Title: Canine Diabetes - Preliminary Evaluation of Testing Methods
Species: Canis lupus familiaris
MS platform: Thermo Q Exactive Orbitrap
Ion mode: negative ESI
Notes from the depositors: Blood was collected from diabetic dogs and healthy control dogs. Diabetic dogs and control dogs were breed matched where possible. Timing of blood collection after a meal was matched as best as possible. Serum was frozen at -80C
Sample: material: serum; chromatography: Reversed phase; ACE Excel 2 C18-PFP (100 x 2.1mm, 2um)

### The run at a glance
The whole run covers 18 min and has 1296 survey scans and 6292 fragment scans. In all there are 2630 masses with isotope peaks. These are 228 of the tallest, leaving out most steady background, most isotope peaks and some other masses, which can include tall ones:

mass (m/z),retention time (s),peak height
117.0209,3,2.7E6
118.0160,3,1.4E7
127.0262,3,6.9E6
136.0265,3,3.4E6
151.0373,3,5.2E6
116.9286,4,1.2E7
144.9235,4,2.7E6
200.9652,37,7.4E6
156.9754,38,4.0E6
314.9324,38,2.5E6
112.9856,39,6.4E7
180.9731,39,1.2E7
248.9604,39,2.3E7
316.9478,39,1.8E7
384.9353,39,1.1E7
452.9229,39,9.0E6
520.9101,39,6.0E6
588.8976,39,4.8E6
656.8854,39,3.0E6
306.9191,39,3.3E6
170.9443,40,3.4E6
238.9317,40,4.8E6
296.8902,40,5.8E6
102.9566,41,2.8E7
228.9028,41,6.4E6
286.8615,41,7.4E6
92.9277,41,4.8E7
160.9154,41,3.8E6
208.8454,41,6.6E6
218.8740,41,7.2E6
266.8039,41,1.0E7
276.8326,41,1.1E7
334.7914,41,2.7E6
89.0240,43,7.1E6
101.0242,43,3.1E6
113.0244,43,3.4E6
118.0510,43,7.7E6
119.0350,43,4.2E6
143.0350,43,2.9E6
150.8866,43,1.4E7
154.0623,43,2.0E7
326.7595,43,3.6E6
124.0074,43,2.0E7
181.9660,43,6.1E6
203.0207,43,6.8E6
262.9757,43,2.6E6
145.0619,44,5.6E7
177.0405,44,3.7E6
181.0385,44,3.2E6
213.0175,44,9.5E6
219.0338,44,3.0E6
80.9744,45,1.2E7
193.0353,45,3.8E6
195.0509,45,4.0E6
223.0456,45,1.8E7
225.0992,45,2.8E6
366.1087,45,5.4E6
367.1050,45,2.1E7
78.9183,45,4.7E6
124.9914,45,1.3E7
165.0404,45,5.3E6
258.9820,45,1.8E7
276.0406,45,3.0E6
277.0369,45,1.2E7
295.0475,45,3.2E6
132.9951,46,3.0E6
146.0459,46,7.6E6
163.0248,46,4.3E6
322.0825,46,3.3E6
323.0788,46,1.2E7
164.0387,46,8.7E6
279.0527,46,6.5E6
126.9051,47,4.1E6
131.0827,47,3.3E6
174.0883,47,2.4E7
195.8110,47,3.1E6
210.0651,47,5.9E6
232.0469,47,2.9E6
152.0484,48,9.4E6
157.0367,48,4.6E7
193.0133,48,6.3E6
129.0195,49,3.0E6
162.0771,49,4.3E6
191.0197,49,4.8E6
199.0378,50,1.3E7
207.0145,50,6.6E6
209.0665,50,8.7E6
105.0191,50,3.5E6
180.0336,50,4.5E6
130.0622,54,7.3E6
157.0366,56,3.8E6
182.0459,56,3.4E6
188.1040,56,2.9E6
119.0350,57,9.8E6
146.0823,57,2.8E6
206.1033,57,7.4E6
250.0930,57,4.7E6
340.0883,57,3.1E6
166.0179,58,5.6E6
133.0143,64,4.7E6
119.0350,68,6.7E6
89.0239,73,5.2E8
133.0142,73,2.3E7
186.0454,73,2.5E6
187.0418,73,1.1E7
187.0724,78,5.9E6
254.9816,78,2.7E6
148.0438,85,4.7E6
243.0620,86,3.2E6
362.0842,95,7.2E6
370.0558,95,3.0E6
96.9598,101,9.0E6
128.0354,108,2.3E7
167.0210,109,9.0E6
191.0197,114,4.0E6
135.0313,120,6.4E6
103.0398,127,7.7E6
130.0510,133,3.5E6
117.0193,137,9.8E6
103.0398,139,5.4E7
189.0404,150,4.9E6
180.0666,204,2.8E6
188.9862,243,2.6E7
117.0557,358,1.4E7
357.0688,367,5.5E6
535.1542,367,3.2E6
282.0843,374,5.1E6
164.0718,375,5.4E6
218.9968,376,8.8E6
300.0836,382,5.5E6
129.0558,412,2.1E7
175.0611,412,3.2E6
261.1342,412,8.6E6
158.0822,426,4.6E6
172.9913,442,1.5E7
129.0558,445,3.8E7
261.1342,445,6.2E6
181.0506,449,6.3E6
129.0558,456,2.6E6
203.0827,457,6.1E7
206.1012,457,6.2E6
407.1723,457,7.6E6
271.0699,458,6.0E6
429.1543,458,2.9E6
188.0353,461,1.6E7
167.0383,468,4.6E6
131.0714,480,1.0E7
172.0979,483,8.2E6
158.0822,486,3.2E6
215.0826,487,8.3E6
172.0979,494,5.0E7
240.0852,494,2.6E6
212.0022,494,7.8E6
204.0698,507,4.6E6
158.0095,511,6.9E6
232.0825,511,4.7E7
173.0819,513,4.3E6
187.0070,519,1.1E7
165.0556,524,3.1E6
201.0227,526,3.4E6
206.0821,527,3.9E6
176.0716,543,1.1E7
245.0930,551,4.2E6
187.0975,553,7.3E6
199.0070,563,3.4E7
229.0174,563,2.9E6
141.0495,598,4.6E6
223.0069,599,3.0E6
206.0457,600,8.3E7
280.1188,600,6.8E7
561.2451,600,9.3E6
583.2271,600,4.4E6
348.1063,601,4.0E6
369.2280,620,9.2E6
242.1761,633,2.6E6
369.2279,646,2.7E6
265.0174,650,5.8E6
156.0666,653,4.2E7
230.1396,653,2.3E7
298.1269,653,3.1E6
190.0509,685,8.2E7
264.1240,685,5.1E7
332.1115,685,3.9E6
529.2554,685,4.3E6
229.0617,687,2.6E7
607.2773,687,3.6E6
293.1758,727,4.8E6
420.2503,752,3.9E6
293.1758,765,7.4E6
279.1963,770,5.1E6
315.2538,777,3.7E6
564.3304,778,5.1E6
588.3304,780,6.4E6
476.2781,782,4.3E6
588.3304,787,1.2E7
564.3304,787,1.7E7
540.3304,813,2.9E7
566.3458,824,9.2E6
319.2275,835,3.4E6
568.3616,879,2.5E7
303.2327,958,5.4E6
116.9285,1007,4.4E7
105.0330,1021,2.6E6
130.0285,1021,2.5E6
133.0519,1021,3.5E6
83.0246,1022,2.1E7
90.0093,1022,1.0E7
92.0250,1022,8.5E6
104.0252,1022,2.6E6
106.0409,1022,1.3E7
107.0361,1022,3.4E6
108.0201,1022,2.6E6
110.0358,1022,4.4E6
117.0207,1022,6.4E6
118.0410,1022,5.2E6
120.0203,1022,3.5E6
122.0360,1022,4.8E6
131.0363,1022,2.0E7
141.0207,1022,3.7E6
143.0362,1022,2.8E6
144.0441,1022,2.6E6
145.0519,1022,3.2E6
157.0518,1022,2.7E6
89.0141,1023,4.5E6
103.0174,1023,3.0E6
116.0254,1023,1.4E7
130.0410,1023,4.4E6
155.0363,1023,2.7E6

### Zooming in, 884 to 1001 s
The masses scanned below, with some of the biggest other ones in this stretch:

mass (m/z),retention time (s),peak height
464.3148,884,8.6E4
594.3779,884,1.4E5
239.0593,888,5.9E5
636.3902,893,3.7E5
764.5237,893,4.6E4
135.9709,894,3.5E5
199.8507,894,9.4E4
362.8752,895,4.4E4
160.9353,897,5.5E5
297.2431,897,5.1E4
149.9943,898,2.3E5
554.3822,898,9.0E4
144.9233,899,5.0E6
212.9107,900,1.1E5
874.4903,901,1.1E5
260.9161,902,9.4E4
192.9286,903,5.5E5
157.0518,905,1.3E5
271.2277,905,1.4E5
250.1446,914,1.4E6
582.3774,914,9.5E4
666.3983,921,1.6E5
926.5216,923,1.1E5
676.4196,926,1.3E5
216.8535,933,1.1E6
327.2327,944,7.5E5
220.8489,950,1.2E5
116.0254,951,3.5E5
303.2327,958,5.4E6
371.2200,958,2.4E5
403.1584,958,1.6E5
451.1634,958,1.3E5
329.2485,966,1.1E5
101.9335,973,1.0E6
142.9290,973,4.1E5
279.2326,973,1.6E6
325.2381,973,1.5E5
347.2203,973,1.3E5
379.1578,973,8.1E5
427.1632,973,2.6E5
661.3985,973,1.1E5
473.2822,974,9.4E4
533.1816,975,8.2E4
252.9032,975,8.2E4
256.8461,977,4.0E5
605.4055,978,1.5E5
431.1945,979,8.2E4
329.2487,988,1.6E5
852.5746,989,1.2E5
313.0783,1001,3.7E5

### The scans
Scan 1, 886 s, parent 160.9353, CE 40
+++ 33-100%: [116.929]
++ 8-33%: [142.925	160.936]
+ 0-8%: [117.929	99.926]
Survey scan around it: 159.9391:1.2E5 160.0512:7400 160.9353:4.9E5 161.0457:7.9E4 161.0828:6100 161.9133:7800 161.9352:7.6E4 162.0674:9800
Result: Likely inorganic or metal-containing ion. Estimated probability 0.80.

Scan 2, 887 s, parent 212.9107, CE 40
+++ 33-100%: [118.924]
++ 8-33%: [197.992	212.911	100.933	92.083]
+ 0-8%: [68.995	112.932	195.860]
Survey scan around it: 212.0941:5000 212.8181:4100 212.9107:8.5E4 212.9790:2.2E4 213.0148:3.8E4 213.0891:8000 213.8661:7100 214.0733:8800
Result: Likely inorganic or metal-containing ion. Estimated probability 0.80.

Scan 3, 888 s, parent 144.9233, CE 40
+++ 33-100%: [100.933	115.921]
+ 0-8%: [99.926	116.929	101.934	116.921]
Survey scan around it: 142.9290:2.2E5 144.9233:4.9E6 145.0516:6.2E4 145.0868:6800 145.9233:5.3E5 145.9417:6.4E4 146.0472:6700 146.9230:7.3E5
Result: Likely inorganic or metal-containing ion. Estimated probability 0.80.

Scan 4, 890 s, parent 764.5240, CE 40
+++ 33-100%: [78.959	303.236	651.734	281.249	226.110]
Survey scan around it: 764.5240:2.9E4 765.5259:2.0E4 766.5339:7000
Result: Likely formula C43H76NO8P ([M-H]-, ion C43H75NO8P-).

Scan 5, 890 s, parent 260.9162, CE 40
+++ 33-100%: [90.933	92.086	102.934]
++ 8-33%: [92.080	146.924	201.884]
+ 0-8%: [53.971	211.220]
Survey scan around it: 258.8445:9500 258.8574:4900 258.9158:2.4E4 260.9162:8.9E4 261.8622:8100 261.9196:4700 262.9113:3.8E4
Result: Likely inorganic or metal-containing ion. Estimated probability 0.80.

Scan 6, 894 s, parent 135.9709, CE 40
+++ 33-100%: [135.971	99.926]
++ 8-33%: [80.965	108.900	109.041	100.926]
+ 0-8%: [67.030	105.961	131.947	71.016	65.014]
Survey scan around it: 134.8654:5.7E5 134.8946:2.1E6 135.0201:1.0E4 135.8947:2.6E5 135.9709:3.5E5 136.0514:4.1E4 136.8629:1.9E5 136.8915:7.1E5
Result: Likely formula C2H3NO4S ([M-H]-, ion C2H2NO4S-).

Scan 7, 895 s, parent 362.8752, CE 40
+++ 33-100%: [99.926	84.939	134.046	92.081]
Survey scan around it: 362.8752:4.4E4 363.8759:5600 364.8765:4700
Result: Likely inorganic or metal-containing ion. A better scan would help confirm this. Estimated probability 0.78.

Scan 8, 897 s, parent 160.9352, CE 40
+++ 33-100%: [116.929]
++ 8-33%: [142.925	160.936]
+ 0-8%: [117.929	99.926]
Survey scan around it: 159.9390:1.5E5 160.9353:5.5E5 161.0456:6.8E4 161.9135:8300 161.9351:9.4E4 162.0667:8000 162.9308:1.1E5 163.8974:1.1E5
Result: Likely inorganic or metal-containing ion. Estimated probability 0.80.

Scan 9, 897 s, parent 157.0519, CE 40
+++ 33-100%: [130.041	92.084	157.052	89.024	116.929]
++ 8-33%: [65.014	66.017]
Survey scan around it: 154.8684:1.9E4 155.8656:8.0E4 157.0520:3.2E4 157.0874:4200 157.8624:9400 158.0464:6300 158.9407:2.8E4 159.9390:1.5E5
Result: Tentative composition C8H5N4-.

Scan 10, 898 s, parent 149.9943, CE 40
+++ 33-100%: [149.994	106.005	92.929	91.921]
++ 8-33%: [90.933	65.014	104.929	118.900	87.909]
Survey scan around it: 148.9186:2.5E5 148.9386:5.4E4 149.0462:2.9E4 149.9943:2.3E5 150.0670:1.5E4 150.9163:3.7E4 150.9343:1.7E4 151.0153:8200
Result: Likely inorganic or metal-containing ion. Estimated probability 0.80.

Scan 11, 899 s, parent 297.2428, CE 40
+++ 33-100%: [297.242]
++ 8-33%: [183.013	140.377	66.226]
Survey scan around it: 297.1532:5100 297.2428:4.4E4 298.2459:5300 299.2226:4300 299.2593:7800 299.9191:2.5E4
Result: Tentative composition C18H33O3-. A better scan would help confirm this.

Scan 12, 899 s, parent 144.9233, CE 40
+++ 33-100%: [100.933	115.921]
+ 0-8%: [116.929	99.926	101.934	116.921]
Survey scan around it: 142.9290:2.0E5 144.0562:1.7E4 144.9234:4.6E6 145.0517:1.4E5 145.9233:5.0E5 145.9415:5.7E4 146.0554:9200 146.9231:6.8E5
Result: Likely inorganic or metal-containing ion. Estimated probability 0.80.

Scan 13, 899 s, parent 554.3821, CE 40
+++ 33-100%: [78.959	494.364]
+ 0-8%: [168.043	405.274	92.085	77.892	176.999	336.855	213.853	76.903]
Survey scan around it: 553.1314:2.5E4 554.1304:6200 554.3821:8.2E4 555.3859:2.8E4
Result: A weak lead: LPC O-18:0, C26H56NO6P, [M+HCOO]-. Estimated probability 0.64.
Annotated peaks:
  168.043: C4H11NO4P-
  78.959: O3P-

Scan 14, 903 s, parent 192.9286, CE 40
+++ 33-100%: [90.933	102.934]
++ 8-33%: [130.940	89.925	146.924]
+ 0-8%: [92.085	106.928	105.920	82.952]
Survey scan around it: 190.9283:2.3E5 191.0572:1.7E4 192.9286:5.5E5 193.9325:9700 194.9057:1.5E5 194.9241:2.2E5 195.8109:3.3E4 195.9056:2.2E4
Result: Likely inorganic or metal-containing ion. Estimated probability 0.80.

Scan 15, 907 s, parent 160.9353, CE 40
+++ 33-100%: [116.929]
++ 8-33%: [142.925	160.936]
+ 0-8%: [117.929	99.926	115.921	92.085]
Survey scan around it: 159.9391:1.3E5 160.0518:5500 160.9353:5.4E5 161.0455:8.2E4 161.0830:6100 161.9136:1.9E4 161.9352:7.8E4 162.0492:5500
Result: Likely inorganic or metal-containing ion. Estimated probability 0.80.

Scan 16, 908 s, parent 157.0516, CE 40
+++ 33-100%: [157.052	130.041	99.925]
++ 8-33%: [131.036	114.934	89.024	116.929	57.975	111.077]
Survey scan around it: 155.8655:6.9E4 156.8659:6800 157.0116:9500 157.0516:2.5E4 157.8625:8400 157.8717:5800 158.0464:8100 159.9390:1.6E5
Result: Tentative composition C8H5N4-. A better scan would help confirm this.

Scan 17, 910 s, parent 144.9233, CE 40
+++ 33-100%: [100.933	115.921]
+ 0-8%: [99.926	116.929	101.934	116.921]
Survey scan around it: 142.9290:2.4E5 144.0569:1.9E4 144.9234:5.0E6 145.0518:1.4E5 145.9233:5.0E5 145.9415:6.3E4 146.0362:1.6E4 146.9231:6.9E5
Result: Likely inorganic or metal-containing ion. Estimated probability 0.80.

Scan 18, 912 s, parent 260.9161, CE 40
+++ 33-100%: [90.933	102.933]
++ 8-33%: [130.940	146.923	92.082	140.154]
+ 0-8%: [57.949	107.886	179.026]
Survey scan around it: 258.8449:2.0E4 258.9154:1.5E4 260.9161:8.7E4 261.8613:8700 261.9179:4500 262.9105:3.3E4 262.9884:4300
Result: Likely inorganic or metal-containing ion. Estimated probability 0.80.

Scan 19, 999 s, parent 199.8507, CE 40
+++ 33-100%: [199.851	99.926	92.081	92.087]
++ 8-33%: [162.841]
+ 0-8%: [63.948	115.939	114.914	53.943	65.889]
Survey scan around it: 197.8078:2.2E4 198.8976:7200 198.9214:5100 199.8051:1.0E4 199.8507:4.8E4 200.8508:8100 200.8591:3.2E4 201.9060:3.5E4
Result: Likely inorganic or metal-containing ion. Estimated probability 0.80.

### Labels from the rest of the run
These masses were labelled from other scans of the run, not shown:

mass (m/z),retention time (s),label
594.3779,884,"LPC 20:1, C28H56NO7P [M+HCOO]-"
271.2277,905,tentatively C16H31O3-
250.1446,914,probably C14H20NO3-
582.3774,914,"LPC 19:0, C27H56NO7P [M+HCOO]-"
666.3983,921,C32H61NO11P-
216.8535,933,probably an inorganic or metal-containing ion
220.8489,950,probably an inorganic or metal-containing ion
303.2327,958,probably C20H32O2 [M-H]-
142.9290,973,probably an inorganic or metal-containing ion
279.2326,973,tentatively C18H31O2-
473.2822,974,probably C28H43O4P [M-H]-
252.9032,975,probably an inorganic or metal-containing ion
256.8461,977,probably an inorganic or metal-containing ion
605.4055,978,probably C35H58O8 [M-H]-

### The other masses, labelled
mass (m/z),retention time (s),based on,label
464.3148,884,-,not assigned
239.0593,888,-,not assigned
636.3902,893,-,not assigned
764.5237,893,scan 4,probably C43H76NO8P [M-H]-
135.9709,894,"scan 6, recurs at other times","probably C2H3NO4S [M-H]- (perhaps background, or a peak's tail)"
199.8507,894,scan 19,probably an inorganic or metal-containing ion
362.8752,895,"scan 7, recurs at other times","probably an inorganic or metal-containing ion (perhaps background, or a peak's tail)"
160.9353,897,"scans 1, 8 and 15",probably an inorganic or metal-containing ion
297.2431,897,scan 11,tentatively C18H33O3-
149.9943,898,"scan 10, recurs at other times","probably an inorganic or metal-containing ion (perhaps background, or a peak's tail)"
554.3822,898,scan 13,"tentatively LPC O-18:0, C26H56NO6P [M+HCOO]-"
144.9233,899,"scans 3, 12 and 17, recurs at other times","probably an inorganic or metal-containing ion (perhaps background, or a peak's tail)"
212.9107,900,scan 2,probably an inorganic or metal-containing ion
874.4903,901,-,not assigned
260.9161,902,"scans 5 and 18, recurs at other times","probably an inorganic or metal-containing ion (perhaps background, or a peak's tail)"
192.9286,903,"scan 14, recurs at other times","probably an inorganic or metal-containing ion (perhaps background, or a peak's tail)"
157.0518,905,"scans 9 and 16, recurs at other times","tentatively C8H5N4- (perhaps background, or a peak's tail)"
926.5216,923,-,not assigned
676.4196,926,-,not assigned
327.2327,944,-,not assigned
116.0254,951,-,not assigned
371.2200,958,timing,probably [M-H+HCOONa]- of the molecule that gives 303.2327 (C20H32O2)
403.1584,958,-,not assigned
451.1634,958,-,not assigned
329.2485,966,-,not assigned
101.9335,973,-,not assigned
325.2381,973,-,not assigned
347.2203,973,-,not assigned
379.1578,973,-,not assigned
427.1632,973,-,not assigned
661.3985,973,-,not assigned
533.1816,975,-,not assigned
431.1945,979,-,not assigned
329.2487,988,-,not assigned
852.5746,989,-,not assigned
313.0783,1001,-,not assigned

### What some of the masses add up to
- At 958 s, 2 masses probably come from one molecule, C20H32O2: 303.2327 [M-H]- and 371.2200 [M-H+HCOONa]-.